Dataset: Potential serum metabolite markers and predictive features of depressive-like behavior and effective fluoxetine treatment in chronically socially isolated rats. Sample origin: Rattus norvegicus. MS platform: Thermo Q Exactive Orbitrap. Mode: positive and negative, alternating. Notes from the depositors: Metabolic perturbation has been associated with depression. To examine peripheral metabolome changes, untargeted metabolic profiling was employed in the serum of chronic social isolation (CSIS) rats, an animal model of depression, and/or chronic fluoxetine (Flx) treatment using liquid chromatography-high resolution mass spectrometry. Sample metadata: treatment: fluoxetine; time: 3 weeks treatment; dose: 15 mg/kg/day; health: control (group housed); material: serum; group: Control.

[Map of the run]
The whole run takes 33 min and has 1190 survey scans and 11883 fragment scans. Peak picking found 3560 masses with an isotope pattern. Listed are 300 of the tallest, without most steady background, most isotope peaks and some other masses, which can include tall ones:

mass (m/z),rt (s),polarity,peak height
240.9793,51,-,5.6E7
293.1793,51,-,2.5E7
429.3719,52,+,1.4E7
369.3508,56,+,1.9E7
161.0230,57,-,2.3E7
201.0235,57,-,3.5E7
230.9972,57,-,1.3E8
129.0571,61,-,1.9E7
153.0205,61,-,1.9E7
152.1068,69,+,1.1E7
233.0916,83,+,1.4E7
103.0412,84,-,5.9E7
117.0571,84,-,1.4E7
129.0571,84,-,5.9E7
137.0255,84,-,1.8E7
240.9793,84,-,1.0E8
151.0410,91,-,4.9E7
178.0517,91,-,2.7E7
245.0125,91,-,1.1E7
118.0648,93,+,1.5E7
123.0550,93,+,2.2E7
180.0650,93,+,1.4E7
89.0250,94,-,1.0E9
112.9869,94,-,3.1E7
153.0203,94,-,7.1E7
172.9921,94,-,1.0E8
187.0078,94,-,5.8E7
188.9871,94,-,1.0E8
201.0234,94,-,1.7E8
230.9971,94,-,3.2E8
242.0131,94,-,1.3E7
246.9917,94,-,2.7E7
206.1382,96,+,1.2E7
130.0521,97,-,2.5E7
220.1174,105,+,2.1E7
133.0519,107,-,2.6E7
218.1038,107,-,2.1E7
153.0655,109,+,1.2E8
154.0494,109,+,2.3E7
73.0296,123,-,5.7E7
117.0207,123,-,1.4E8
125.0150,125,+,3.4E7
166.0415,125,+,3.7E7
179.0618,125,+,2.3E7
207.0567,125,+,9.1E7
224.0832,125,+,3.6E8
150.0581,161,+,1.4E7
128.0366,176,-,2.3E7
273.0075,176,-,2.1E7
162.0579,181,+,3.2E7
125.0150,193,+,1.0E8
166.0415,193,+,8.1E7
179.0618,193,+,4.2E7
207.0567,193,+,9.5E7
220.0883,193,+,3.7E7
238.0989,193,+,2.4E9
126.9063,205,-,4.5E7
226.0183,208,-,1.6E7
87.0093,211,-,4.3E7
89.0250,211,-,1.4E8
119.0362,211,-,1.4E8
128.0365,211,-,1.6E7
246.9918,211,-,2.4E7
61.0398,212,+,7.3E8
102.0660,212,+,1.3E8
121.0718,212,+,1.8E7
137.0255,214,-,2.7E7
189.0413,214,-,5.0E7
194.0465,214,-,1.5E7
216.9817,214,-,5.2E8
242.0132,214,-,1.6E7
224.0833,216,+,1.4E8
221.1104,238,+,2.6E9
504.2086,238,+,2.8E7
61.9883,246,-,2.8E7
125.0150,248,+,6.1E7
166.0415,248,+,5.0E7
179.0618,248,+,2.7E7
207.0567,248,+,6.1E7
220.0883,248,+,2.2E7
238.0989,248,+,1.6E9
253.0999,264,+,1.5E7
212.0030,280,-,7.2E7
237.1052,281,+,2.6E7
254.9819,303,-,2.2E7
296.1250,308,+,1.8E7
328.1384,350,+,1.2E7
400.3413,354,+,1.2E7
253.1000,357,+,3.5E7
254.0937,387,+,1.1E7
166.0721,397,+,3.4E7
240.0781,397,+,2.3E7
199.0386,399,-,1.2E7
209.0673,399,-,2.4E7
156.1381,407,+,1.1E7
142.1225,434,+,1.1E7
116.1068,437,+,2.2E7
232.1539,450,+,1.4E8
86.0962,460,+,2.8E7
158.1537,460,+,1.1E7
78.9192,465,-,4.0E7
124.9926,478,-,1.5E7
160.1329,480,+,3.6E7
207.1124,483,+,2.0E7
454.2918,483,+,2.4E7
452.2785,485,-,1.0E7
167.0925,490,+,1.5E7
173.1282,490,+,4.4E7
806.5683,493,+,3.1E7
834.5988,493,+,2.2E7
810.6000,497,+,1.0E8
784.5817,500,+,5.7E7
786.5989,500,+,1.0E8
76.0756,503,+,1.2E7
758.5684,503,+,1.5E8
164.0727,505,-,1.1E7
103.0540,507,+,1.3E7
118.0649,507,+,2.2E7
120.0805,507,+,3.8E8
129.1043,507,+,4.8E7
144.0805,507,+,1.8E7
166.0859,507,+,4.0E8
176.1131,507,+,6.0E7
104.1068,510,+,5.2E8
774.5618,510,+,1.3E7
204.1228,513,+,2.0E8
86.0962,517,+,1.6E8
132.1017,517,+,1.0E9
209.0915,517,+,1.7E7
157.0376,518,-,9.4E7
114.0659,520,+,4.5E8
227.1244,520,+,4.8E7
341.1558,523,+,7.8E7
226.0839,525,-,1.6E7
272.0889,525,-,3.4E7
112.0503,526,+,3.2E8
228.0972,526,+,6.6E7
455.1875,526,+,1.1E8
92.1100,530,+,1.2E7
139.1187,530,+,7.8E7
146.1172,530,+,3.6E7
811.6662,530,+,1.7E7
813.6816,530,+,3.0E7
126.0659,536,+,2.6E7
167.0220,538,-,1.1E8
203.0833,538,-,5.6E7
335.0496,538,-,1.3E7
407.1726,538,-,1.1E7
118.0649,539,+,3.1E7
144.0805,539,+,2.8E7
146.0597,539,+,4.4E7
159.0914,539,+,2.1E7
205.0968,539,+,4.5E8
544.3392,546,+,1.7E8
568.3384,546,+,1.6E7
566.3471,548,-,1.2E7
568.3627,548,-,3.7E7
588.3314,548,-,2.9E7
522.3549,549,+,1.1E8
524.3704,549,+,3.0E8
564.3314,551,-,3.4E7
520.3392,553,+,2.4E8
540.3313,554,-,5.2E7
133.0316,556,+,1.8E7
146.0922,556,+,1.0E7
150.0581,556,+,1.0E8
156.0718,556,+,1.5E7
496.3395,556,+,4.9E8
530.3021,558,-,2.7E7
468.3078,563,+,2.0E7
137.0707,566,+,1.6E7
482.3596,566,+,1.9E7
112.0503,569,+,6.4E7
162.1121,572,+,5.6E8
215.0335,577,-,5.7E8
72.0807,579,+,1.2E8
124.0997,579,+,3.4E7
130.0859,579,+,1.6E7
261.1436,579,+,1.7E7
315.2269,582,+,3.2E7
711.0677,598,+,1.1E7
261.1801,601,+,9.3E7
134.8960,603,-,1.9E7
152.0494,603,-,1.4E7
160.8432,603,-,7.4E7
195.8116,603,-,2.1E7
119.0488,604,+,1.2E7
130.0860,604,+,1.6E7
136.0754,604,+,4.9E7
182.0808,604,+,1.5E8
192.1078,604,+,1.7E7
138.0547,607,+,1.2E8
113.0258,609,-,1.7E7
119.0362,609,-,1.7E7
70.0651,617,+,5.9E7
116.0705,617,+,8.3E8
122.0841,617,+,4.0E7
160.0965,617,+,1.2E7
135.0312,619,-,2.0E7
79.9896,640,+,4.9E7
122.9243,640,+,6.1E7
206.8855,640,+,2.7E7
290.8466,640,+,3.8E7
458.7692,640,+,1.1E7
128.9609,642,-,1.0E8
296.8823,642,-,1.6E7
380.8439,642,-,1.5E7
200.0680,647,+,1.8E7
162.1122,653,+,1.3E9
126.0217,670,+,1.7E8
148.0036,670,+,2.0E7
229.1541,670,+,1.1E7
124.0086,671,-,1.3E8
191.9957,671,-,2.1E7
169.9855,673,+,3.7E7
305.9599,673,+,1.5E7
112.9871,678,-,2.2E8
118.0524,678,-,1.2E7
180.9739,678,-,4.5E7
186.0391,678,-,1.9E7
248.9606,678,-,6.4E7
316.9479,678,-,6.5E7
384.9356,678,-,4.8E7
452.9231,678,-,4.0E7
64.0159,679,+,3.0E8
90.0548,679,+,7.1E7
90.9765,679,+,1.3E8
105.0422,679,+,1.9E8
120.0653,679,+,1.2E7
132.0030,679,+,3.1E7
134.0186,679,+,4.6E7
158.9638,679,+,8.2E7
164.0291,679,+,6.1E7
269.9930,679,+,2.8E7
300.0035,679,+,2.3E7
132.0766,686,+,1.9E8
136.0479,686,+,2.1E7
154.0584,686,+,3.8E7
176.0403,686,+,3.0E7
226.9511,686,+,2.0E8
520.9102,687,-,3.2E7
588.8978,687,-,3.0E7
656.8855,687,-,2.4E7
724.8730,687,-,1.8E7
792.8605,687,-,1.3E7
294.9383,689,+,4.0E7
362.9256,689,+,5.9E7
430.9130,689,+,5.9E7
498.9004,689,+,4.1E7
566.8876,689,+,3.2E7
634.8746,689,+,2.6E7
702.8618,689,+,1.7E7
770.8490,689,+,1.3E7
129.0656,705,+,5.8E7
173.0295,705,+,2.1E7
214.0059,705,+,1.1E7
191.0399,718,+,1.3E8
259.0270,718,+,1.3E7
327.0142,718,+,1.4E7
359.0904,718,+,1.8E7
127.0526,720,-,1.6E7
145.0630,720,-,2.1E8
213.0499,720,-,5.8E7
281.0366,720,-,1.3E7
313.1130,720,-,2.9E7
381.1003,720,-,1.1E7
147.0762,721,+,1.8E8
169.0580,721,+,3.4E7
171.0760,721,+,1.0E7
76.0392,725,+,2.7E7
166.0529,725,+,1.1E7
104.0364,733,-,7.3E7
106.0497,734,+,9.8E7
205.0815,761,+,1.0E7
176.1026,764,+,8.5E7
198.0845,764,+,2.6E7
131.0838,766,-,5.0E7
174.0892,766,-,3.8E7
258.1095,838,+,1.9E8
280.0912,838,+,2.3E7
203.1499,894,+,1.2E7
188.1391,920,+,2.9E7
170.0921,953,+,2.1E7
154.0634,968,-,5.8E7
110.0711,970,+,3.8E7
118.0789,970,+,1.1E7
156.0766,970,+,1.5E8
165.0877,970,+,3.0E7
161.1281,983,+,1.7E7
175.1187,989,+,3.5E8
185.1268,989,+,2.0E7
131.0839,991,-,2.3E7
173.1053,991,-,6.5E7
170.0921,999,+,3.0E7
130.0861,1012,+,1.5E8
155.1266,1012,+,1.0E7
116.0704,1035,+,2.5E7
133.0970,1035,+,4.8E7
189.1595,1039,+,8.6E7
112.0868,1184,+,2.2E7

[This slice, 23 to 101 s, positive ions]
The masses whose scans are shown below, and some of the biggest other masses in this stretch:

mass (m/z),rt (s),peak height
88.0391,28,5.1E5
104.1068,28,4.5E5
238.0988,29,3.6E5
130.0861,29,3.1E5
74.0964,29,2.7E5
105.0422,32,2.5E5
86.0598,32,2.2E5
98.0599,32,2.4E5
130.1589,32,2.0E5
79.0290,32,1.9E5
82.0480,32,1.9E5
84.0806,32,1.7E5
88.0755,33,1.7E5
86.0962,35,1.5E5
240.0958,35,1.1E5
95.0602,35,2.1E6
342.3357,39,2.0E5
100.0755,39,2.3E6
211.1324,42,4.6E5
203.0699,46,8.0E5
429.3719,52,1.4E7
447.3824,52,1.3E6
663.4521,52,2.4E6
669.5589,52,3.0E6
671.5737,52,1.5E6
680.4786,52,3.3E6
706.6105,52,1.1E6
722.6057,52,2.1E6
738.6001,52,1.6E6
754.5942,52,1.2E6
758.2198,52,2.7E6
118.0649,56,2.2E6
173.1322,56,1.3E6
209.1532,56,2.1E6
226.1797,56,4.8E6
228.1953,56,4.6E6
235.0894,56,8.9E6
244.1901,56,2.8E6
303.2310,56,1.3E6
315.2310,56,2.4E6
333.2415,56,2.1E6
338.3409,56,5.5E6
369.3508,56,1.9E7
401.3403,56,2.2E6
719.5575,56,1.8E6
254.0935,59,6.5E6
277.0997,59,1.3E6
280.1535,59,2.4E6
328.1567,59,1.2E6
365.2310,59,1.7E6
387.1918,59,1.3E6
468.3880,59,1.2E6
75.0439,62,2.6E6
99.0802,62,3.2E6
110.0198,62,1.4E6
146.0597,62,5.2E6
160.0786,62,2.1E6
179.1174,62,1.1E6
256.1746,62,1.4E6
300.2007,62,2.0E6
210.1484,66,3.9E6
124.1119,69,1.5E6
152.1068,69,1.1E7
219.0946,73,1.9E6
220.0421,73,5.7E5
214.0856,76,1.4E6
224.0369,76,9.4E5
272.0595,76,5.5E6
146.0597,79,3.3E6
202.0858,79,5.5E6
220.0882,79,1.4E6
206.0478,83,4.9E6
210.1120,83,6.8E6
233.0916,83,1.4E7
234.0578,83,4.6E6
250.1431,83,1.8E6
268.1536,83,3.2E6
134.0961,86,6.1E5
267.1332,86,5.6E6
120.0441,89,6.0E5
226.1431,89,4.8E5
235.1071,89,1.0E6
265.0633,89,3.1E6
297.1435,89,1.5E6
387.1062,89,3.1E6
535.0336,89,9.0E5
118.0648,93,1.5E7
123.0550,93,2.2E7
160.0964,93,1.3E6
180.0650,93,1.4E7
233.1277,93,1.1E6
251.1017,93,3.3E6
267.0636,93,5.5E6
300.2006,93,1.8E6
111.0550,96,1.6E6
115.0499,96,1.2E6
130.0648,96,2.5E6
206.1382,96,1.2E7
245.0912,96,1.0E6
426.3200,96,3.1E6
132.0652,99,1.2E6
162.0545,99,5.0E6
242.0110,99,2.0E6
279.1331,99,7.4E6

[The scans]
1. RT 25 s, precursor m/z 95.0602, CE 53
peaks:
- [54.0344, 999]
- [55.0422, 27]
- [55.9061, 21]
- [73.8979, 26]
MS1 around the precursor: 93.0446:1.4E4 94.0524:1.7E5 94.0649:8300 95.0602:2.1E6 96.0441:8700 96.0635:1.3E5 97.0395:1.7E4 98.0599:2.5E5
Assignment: Composition C5H7N2+; not identified further. Estimated probability 0.98.
Peak formulas, by exact mass:
- 54.0344 C3H4N+ (C2H3N lost)

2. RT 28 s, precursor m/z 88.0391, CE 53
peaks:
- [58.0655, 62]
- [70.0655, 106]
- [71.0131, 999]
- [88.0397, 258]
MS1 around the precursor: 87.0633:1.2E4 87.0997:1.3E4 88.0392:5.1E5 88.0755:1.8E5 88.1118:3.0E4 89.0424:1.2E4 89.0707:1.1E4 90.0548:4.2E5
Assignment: Composition C3H6NO2+; not identified further. Estimated probability 1.00.
Peak formulas, by exact mass:
- 71.0131 C3H3O2+ (NH3 lost)
- 88.0397 C3H6NO2+ (precursor)

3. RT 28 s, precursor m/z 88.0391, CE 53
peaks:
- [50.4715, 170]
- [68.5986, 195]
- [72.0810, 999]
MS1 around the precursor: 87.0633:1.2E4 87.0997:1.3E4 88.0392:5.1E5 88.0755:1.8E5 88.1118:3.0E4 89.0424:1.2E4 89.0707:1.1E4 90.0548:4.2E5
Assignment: Tentative composition C3H6NO2+. This scan alone may not settle the call. Much of the strong signal is not assigned to this ion.

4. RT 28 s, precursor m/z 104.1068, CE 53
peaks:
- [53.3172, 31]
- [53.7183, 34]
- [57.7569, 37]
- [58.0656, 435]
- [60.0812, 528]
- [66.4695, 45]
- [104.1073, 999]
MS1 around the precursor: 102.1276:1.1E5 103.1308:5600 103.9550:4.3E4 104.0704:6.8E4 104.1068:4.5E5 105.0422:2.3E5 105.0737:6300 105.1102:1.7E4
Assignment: [M]+ of C5H14NO; a weak lead is Choline, C[N+](C)(C)CCO or something close to it. Estimated probability 0.62. Class: Organonitrogen compounds.
Possible structures for C5H14NO [M]+ (probability):
- Choline, C[N+](C)(C)CCO (46%)
- not listed (54%)
Peak formulas, by exact mass:
- 58.0656 C3H8N+ (C2H6O lost)
- 60.0812 C3H10N+ (C2H4O lost)
- 104.1073 C5H14NO+ (precursor)

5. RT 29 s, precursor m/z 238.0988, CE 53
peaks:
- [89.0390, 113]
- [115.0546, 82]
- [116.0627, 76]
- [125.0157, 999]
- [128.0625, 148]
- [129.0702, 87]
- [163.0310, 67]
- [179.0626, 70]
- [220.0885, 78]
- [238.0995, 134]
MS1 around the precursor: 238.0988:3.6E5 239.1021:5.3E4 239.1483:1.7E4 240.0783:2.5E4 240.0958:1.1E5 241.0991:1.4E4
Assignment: [M+H]+ of C13H16ClNO. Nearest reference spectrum Ketamine, CNC1(c2ccccc2Cl)CCCCC1=O; the fit is partial, so an isomer is as likely.
Peak formulas, by exact mass:
- 89.0390 C7H5+
- 115.0546 C9H7+
- 125.0157 C7H6Cl+
- 128.0625 C10H8+•
- 129.0702 C10H9+
- 163.0310 C10H8Cl+ (C3H9NO lost)
- 238.0995 C13H17ClNO+ (precursor)

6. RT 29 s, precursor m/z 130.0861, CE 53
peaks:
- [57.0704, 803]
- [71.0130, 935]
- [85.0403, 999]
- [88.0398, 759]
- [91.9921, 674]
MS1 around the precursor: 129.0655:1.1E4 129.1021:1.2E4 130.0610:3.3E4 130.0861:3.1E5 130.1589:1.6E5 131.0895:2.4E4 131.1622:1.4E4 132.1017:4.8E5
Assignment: Composition C6H12NO2+; not identified further. Estimated probability 0.99.
Peak formulas, by exact mass:
- 57.0704 C4H9+ (C2H3NO2 lost)
- 71.0130 C3H3O2+ (C3H9N lost)
- 88.0398 C3H6NO2+ (C3H6 lost)

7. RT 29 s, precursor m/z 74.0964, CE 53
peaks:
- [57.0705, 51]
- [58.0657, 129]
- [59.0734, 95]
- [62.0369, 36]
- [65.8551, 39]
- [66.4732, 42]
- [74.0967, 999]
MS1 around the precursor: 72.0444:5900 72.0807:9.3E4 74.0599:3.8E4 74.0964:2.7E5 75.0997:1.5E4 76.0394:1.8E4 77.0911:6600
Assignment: Composition C4H12N+; not identified further. Estimated probability 1.00. Class: Organonitrogen compounds.
Peak formulas, by exact mass:
- 57.0705 C4H9+ (NH3 lost)
- 58.0657 C3H8N+ (CH4 lost)
- 74.0967 C4H12N+ (precursor)

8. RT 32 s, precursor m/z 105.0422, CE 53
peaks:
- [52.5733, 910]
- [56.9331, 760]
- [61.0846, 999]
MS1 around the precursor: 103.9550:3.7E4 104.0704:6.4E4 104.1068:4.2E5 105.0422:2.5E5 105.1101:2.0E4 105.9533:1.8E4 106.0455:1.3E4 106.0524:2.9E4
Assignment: Tentative composition C4H6N2Na+. This ion alone may not settle the call.

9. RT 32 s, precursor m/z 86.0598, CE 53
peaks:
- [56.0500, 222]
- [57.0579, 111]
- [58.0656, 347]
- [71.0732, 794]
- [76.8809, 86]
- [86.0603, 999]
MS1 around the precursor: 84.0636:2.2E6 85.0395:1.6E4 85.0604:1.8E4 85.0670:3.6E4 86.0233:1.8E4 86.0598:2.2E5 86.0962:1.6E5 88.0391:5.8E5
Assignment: C4H8NO+; most likely C4H7NO as [M+H]+. No structure assigned.

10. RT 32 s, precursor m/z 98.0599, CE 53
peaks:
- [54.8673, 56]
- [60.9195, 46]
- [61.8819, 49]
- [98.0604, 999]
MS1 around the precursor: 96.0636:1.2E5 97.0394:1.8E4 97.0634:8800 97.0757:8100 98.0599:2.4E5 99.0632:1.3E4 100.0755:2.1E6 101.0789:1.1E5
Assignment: Composition C5H8NO+; not identified further. This scan alone may not settle the call.

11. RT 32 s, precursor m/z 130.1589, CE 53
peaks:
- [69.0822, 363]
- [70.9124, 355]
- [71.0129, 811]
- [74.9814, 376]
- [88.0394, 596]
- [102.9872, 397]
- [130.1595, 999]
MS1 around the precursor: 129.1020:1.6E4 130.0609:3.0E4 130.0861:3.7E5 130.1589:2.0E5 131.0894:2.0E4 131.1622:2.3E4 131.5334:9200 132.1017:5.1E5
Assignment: Tentative composition C8H20N+. Much of the strong signal is not assigned to this ion. The spectrum may be mixed.

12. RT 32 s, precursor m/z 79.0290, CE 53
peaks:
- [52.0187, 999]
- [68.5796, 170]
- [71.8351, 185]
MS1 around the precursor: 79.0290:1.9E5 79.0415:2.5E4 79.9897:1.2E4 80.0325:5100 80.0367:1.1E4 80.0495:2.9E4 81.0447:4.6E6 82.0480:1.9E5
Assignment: C4H3N2+; most likely C4H2N2 as [M+H]+. No structure assigned. This scan alone may not settle the call. Estimated probability 0.78.
Peak formulas, by exact mass:
- 52.0187 C3H2N+ (HCN lost)

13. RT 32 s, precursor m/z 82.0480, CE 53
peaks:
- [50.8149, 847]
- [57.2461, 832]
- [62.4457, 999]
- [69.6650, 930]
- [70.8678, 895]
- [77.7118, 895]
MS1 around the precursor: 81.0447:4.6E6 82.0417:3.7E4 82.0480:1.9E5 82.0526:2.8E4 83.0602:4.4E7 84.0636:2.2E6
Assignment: Composition C4H5N2+; not identified further. The selected precursor is its M+1 isotope peak.

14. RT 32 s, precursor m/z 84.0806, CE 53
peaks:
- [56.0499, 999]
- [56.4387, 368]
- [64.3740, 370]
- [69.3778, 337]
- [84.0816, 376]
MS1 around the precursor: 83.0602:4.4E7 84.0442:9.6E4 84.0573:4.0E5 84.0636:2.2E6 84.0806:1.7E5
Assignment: Composition C5H10N+; not identified further. This scan alone may not settle the call. The spectrum may be mixed.

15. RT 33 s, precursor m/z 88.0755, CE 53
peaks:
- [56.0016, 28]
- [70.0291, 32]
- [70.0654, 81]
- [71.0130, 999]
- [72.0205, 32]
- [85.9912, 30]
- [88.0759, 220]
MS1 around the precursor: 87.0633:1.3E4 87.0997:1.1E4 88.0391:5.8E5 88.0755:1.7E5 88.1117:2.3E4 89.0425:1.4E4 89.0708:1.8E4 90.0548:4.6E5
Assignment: Composition C4H10NO+; not identified further. This scan alone may not settle the call. Much of the strong signal is not assigned to this ion. The spectrum may be mixed.

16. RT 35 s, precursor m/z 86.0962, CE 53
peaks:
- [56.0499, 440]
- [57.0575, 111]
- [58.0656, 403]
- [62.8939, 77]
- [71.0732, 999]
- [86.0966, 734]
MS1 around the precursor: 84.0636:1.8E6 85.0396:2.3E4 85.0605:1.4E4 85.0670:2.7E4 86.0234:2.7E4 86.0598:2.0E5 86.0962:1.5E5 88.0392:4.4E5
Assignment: Composition C5H12N+; not identified further. Estimated probability 1.00.
Peak formulas, by exact mass:
- 56.0499 C3H6N+ (C2H6 lost)
- 58.0656 C3H8N+ (C2H4 lost)
- 86.0966 C5H12N+ (precursor)

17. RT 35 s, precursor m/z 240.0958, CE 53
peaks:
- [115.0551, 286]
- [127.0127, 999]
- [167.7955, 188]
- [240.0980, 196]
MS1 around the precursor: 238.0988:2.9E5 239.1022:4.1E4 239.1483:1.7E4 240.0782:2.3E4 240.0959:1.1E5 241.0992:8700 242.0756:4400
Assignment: Composition C13H17ClNO+; not identified further. The selected precursor is its M+2 isotope peak.

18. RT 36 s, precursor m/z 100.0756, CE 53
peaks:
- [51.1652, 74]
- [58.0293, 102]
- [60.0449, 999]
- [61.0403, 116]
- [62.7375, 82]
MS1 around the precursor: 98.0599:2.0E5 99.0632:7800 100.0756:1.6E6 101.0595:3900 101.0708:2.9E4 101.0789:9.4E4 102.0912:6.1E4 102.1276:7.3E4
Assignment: Composition C5H10NO+; not identified further. Estimated probability 1.00.
Peak formulas, by exact mass:
- 58.0293 C2H4NO+ (C3H6 lost)
- 60.0449 C2H6NO+ (C3H4 lost)

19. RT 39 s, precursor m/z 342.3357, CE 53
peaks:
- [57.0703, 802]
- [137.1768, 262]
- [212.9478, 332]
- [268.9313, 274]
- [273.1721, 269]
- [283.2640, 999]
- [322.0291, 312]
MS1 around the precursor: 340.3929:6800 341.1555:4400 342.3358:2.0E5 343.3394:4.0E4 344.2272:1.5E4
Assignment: Composition C21H44NO2+; not identified further. Estimated probability 0.93.
Possible structures for C21H44NO2 [M]+ (probability):
- hexadecanoylcholine, CCCCCCCCCCCCCCCC(=O)OCC[N+](C)(C)C (12%)
- not listed (88%)
Peak formulas, by exact mass:
- 57.0703 C4H9+
- 283.2640 C18H35O2+ (C3H9N lost)

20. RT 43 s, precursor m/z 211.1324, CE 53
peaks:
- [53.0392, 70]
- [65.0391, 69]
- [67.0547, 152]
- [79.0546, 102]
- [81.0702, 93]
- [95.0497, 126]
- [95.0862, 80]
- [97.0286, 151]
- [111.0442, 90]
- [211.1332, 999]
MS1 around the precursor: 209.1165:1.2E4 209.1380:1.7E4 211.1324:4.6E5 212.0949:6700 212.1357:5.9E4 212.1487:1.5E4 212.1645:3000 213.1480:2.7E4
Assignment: Composition C12H19O3+; not identified further. Estimated probability 1.00. Class: Pyrans.
Peak formulas, by exact mass:
- 53.0392 C4H5+
- 65.0391 C5H5+
- 67.0547 C5H7+
- 79.0546 C6H7+
- 81.0702 C6H9+
- 95.0497 C6H7O+
- 95.0862 C7H11+
- 97.0286 C5H5O2+
- 111.0442 C6H7O2+
- 211.1332 C12H19O3+ (precursor)

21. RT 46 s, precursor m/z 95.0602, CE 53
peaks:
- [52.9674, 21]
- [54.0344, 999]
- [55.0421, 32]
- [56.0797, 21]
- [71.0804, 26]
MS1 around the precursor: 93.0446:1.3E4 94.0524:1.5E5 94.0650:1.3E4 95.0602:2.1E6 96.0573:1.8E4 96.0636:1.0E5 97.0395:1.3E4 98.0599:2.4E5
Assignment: Composition C5H7N2+; not identified further. Estimated probability 0.98.
Peak formulas, by exact mass:
- 54.0344 C3H4N+ (C2H3N lost)

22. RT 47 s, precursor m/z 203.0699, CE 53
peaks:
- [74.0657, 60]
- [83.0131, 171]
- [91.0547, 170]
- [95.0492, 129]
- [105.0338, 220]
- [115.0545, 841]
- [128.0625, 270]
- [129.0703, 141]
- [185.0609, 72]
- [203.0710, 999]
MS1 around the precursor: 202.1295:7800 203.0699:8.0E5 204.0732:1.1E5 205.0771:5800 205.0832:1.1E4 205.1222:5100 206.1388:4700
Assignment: Composition C12H11O3+; not identified further. Estimated probability 1.00.
Peak formulas, by exact mass:
- 83.0131 C4H3O2+
- 91.0547 C7H7+
- 95.0492 C6H7O+
- 105.0338 C7H5O+ (C5H6O2 lost)
- 115.0545 C9H7+ (C3H4O3 lost)
- 128.0625 C10H8+•
- 129.0703 C10H9+ (C2H2O3 lost)
- 185.0609 C12H9O2+ (H2O lost)
- 203.0710 C12H11O3+ (precursor)

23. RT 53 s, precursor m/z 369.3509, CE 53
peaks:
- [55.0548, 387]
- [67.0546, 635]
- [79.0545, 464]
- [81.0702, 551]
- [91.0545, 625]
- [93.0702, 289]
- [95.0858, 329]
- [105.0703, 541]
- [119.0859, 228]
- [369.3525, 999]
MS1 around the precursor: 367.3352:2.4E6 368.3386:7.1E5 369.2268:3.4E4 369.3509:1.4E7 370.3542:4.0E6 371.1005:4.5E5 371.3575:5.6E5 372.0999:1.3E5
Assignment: Composition C27H45+; not identified further. Estimated probability 0.98.
Peak formulas, by exact mass:
- 55.0548 C4H7+
- 67.0546 C5H7+
- 79.0545 C6H7+
- 81.0702 C6H9+
- 91.0545 C7H7+
- 93.0702 C7H9+
- 95.0858 C7H11+
- 105.0703 C8H9+
- 119.0859 C9H11+
- 369.3525 C27H45+ (precursor)

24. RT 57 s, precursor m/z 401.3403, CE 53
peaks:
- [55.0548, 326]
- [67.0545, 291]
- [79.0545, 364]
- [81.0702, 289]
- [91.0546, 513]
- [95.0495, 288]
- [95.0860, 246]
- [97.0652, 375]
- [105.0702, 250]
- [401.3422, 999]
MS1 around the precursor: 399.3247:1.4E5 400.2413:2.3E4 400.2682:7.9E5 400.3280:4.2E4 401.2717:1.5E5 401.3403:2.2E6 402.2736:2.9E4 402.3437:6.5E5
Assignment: Composition C27H45O2+; not identified further. Estimated probability 1.00.
Possible structures for C27H44O2 [M+H]+ (probability):
- alfacalcidol, C=C1C(=CC=C2CCCC3(C)C2CCC3C(C)CCCC(C)C)CC(O)CC1O (20%)
- Calcidiol, C=C1CCC(O)CC1=CC=C1CCCC2(C)C1CCC2C(C)CCCC(C)(C)O (9%)
- C=C1C(=CC=C2CCCC3(C)C2CCC3C(C)CCCC(C)(C)O)CCCC1O (6%)
- C=C1CC(O)C(O)CC1=CC=C1CCCC2(C)C1CCC2C(C)CCCC(C)C (6%)
- not listed (59%)
Peak formulas, by exact mass:
- 55.0548 C4H7+
- 67.0545 C5H7+
- 79.0545 C6H7+
- 81.0702 C6H9+
- 91.0546 C7H7+
- 95.0495 C6H7O+
- 95.0860 C7H11+
- 97.0652 C6H9O+
- 105.0702 C8H9+
- 401.3422 C27H45O2+ (precursor)

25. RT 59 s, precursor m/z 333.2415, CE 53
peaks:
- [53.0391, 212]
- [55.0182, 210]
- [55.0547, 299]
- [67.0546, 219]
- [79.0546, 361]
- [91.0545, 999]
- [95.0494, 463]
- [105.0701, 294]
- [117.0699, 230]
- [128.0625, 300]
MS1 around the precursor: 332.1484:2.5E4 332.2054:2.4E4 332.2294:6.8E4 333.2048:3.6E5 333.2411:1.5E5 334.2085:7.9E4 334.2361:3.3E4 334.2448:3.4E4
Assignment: Composition C21H33O3+; not identified further. Estimated probability 1.00.
Peak formulas, by exact mass:
- 53.0391 C4H5+
- 55.0182 C3H3O+
- 55.0547 C4H7+
- 67.0546 C5H7+
- 79.0546 C6H7+
- 91.0545 C7H7+
- 95.0494 C6H7O+
- 105.0701 C8H9+
- 117.0699 C9H9+
- 128.0625 C10H8+•

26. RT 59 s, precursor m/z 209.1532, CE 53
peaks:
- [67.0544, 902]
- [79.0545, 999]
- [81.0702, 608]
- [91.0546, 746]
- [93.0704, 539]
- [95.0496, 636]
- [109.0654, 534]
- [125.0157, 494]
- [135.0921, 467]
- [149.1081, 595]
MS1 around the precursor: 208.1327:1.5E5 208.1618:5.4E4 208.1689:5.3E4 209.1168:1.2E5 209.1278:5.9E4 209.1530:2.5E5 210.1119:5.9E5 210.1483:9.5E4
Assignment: Composition C13H21O2+; not identified further. Estimated probability 1.00.
Peak formulas, by exact mass:
- 67.0544 C5H7+
- 79.0545 C6H7+
- 81.0702 C6H9+
- 91.0546 C7H7+
- 93.0704 C7H9+
- 95.0496 C6H7O+
- 109.0654 C7H9O+

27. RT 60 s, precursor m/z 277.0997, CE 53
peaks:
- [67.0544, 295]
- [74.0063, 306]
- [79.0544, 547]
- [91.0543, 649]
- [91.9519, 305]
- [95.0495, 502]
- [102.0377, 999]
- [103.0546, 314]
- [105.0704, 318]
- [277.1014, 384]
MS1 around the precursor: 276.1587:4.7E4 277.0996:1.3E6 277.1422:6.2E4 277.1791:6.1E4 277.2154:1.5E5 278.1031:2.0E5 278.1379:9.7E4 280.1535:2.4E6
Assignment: C14H17N2O2S+; most likely C14H16N2O2S as [M+H]+. No structure assigned. Estimated probability 0.93. Class: Azolidines. This scan alone may not settle the call.
Peak formulas, by exact mass:
- 67.0544 C5H7+
- 74.0063 C2H4NS+
- 79.0544 C6H7+
- 91.0543 C7H7+
- 95.0495 C6H7O+
- 102.0377 C4H8NS+
- 103.0546 C8H7+
- 105.0704 C8H9+
- 277.1014 C14H17N2O2S+ (precursor)

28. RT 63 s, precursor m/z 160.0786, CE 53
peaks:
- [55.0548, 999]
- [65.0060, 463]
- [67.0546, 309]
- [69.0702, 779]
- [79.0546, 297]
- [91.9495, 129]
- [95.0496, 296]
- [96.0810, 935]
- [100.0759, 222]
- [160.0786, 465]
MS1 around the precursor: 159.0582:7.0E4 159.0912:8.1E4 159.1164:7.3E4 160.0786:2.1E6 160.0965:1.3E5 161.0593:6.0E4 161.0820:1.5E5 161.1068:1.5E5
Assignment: Composition C7H14NOS+; not identified further. Estimated probability 0.99.
Peak formulas, by exact mass:
- 55.0548 C4H7+
- 65.0060 CH5OS+ (C6H9N lost)
- 67.0546 C5H7+ (C2H7NOS lost)
- 69.0702 C5H9+ (C2H5NOS lost)
- 79.0546 C6H7+
- 95.0496 C6H7O+
- 96.0810 C6H10N+ (CH4OS lost)
- 100.0759 C5H10NO+ (C2H4S lost)
- 160.0786 C7H14NOS+ (precursor)

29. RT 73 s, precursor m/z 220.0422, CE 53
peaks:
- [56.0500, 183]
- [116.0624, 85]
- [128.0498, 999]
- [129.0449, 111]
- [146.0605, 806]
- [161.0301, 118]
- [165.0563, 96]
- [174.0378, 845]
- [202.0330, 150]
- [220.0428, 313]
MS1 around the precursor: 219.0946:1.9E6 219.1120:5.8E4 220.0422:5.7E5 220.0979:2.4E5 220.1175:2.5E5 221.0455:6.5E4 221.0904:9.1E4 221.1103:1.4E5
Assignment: Composition C11H10NO2S+; not identified further. Estimated probability 1.00.
Peak formulas, by exact mass:
- 56.0500 C3H6N+
- 128.0498 C9H6N+ (C2H4O2S lost)
- 146.0605 C9H8NO+ (C2H2OS lost)
- 161.0301 C9H7NS+•
- 174.0378 C10H8NS+ (CH2O2 lost)
- 202.0330 C11H8NOS+ (H2O lost)
- 220.0428 C11H10NO2S+ (precursor)

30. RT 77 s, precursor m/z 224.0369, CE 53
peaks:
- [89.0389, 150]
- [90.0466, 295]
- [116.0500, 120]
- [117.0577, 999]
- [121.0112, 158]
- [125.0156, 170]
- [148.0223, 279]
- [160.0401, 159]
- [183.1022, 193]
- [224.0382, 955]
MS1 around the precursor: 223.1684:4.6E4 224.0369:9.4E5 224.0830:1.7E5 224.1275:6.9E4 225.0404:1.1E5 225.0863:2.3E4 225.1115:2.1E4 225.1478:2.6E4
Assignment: Tentative composition C10H10NO3S+. Estimated probability 0.70.
Possible structures for C10H9NO3S [M+H]+ (probability):
- 2-methylsulfonyl-1H-indole-3-carbaldehyde, CS(=O)(=O)c1[nH]c2ccccc2c1C=O (33%)
- 3-methylsulfonyl-1H-quinolin-4-one, CS(=O)(=O)c1c[nH]c2ccccc2c1=O (23%)
- not listed (44%)
Peak formulas, by exact mass:
- 89.0389 C7H5+
- 90.0466 C7H6+•
- 116.0500 C8H6N+
- 117.0577 C8H7N+•
- 121.0112 C7H5S+
- 148.0223 C8H6NS+ (C2H4O3 lost)
- 160.0401 C9H6NO2+ (CH4OS lost)
- 224.0382 C10H10NO3S+ (precursor)

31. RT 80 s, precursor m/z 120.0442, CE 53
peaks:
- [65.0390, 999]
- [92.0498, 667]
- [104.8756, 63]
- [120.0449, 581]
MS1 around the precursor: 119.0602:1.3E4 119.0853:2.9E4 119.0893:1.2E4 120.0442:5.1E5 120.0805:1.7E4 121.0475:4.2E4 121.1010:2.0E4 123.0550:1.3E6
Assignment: C7H6NO+; most likely C7H5NO as [M+H]+. No structure assigned. Estimated probability 0.97.
Possible structures for C7H5NO [M+H]+ (probability):
- Benzoxazole, c1ccc2ocnc2c1 (14%)
- Anthranil, c1ccc2nocc2c1 (5%)
- 2-Hydroxybenzonitrile, N#Cc1ccccc1O (4%)
- not listed (77%)
Peak formulas, by exact mass:
- 65.0390 C5H5+ (C2HNO lost)
- 92.0498 C6H6N+ (CO lost)
- 120.0449 C7H6NO+ (precursor)

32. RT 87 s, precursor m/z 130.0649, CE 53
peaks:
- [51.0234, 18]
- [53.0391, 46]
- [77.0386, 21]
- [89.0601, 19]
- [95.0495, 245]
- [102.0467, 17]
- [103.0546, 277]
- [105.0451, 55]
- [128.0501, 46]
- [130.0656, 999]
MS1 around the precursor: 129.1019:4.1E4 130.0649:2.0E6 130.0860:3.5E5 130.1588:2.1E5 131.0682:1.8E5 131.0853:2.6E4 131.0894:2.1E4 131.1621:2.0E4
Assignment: Putatively Quinoline (C9H7N, [M+H]+): c1ccc2ncccc2c1 Ambiguous: Isoquinoline (c1ccc2cnccc2c1) fits too. Belongs to Organoheterocyclic compounds / Quinolines and derivatives.
Peak formulas, by exact mass:
- 51.0234 C4H3+ (C5H5N lost)
- 77.0386 C6H5+ (C3H3N lost)
- 103.0546 C8H7+ (HCN lost)
- 130.0656 C9H8N+ (precursor)

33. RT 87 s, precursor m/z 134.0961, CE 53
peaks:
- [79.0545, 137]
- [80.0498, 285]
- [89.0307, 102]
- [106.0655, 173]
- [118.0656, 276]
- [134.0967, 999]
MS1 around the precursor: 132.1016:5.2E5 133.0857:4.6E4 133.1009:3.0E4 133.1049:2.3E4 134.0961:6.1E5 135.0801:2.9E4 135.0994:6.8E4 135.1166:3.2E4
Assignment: Composition C9H12N+; not identified further. May be an in-source fragment. Estimated probability 0.99.
Peak formulas, by exact mass:
- 79.0545 C6H7+ (C3H5N lost)
- 80.0498 C5H6N+ (C4H6 lost)
- 106.0655 C7H8N+ (C2H4 lost)
- 118.0656 C8H8N+ (CH4 lost)
- 134.0967 C9H12N+ (precursor)

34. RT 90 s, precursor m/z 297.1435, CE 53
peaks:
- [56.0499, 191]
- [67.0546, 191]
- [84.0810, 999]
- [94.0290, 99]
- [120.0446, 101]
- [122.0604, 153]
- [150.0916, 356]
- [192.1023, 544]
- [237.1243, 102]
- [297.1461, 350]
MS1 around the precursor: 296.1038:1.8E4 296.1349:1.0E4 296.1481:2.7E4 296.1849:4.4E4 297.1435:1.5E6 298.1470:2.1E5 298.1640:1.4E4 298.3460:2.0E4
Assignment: C14H21N2O5+; most likely C14H20N2O5 as [M+H]+. No structure assigned. Estimated probability 0.89. Class: Carboxylic acids and derivatives.
Peak formulas, by exact mass:
- 56.0499 C3H6N+
- 67.0546 C5H7+
- 84.0810 C5H10N+
- 94.0290 C5H4NO+
- 120.0446 C7H6NO+
- 122.0604 C7H8NO+
- 150.0916 C9H12NO+
- 192.1023 C11H14NO2+
- 237.1243 C12H17N2O3+ (C2H4O2 lost)
- 297.1461 C14H21N2O5+ (precursor)

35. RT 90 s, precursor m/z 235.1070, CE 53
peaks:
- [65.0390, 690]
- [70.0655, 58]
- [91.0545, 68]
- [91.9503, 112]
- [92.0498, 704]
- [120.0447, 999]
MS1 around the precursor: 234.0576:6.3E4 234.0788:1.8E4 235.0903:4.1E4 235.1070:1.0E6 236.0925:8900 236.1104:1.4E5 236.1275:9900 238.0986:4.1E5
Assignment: Tentative composition C12H15N2O3+. Estimated probability 0.60.
Peak formulas, by exact mass:
- 65.0390 C5H5+
- 70.0655 C4H8N+
- 91.0545 C7H7+
- 92.0498 C6H6N+
- 120.0447 C7H6NO+

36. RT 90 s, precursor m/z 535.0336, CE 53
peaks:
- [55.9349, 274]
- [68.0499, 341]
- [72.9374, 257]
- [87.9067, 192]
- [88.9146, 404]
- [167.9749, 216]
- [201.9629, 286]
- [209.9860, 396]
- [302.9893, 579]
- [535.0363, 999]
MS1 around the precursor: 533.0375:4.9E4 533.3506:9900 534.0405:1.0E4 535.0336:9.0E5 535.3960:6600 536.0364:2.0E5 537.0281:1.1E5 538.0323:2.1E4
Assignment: Likely inorganic or metal-containing ion. Estimated probability 0.80.

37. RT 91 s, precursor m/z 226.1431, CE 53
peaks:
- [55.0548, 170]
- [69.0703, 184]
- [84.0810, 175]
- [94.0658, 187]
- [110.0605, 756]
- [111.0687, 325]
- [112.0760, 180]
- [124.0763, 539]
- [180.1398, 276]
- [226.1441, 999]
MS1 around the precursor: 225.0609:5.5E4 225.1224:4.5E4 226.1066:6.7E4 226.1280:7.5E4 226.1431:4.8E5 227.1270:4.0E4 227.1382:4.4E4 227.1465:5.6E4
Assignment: C12H20NO3+; most likely C12H19NO3 as [M+H]+. No structure assigned. Estimated probability 0.88. Class: Carboxylic acids and derivatives.
Possible structures for C12H19NO3 [M+H]+ (probability):
- C=CC12CCC(=O)N1C(C(C)(C)C)OC2O (10%)
- not listed (90%)
Peak formulas, by exact mass:
- 55.0548 C4H7+
- 69.0703 C5H9+
- 84.0810 C5H10N+
- 94.0658 C6H8N+
- 110.0605 C6H8NO+
- 112.0760 C6H10NO+
- 124.0763 C7H10NO+
- 180.1398 C11H18NO+ (CH2O2 lost)
- 226.1441 C12H20NO3+ (precursor)

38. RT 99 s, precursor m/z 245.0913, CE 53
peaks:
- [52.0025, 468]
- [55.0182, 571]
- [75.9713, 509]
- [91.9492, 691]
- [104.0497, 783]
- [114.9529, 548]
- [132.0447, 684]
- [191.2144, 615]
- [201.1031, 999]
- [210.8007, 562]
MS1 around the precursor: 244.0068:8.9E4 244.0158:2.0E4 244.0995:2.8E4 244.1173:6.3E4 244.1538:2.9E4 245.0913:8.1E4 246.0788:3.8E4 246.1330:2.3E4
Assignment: Tentative composition C13H13N2O3+. This scan alone may not settle the call. Much of the strong signal is not assigned to this ion.

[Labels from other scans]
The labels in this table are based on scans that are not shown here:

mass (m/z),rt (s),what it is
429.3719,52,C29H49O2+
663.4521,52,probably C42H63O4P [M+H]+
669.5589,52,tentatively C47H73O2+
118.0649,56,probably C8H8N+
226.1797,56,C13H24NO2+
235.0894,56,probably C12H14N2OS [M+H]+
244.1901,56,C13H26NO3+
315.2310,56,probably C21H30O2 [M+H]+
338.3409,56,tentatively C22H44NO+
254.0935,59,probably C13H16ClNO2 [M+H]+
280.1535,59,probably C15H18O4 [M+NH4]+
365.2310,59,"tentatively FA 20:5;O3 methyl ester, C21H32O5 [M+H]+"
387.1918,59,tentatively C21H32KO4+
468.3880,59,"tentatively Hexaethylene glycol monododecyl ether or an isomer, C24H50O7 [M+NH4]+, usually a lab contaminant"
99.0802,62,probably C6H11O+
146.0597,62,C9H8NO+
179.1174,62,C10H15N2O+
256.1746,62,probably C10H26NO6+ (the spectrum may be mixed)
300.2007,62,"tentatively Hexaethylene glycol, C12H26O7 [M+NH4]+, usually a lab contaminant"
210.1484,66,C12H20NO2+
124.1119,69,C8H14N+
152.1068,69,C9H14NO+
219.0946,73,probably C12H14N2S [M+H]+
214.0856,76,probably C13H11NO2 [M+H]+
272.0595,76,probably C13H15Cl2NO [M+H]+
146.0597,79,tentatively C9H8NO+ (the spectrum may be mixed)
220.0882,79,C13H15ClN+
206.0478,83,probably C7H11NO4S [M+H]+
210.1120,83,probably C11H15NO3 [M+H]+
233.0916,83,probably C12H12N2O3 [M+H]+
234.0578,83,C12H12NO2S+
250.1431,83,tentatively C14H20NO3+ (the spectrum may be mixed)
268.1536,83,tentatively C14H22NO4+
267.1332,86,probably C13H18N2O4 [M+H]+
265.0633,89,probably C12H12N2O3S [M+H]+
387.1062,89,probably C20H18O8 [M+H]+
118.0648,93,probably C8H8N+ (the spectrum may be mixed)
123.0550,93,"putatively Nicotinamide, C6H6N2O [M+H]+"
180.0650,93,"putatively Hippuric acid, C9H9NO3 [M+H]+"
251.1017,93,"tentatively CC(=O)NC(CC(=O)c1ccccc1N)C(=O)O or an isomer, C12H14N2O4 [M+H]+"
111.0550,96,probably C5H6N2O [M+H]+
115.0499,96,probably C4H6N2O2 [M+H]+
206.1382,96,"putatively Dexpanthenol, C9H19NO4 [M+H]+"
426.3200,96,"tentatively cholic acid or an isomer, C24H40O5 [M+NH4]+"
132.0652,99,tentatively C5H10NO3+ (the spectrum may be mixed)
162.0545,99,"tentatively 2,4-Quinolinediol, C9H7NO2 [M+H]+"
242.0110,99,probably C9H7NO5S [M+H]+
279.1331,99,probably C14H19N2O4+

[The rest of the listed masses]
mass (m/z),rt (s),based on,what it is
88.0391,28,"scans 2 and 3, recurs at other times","C3H6NO2+ (perhaps background, or a peak's tail)"
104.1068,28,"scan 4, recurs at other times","tentatively Choline or an isomer, C5H14NO [M]+ (perhaps background, or a peak's tail)"
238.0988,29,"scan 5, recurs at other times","tentatively Ketamine or an isomer, C13H16ClNO [M+H]+ (perhaps background, or a peak's tail)"
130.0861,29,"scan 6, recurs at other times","C6H12NO2+ (perhaps background, or a peak's tail)"
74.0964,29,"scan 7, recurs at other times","C4H12N+ (perhaps background, or a peak's tail)"
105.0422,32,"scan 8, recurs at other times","tentatively C4H6N2Na+ (perhaps background, or a peak's tail)"
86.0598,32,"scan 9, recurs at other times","probably C4H7NO [M+H]+ (perhaps background, or a peak's tail)"
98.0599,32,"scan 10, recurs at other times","probably C5H8NO+ (perhaps background, or a peak's tail)"
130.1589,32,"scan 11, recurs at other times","tentatively C8H20N+ (the spectrum may be mixed) (perhaps background, or a peak's tail)"
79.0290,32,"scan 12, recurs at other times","probably C4H2N2 [M+H]+ (perhaps background, or a peak's tail)"
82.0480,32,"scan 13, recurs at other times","perhaps an isotope peak of C4H5N2+ (perhaps background, or a peak's tail)"
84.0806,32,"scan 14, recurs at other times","probably C5H10N+ (the spectrum may be mixed) (perhaps background, or a peak's tail)"
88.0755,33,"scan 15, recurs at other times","probably C4H10NO+ (the spectrum may be mixed) (perhaps background, or a peak's tail)"
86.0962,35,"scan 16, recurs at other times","C5H12N+ (perhaps background, or a peak's tail)"
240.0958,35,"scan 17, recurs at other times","perhaps an isotope peak of C13H17ClNO+ (perhaps background, or a peak's tail)"
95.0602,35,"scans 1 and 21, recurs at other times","C5H7N2+ (perhaps background, or a peak's tail)"
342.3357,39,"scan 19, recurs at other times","C21H44NO2+ (perhaps background, or a peak's tail)"
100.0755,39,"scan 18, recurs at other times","C5H10NO+ (perhaps background, or a peak's tail)"
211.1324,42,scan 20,C12H19O3+
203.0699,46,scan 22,C12H11O3+
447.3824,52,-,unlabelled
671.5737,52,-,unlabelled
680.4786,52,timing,probably [M+NH4]+ of the molecule that gives 663.4521 (C42H63O4P)
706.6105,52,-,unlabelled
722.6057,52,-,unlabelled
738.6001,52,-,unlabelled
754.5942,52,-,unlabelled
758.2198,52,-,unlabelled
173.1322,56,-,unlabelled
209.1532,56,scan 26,C13H21O2+
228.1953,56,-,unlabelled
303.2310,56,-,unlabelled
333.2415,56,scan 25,C21H33O3+
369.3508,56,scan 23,C27H45+
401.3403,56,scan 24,C27H45O2+
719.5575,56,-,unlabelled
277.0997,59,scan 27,probably C14H16N2O2S [M+H]+
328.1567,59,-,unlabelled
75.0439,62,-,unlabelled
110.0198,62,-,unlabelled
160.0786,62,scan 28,C7H14NOS+
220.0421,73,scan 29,C11H10NO2S+
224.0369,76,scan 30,tentatively C10H10NO3S+
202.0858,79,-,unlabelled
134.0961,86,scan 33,C9H12N+
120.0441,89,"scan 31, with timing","C7H6NO+, probably an in-source fragment of the molecule that gives 297.1435 (C14H20N2O5)"
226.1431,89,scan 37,probably C12H19NO3 [M+H]+
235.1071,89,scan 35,tentatively C12H15N2O3+
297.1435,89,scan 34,probably C14H20N2O5 [M+H]+
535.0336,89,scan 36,probably an inorganic or metal-containing ion
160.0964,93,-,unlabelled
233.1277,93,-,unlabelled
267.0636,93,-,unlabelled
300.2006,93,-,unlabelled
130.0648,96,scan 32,"putatively Quinoline or an isomer, C9H7N [M+H]+"
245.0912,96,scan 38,tentatively C13H13N2O3+ (the spectrum may be mixed)

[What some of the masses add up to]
- At 52 s, 2 masses probably come from one molecule, C42H63O4P: 663.4521 [M+H]+ and 680.4786 [M+NH4]+.
- At 89 s, 2 masses probably come from one molecule, C14H20N2O5: 297.1435 [M+H]+ and 120.0441 fragment.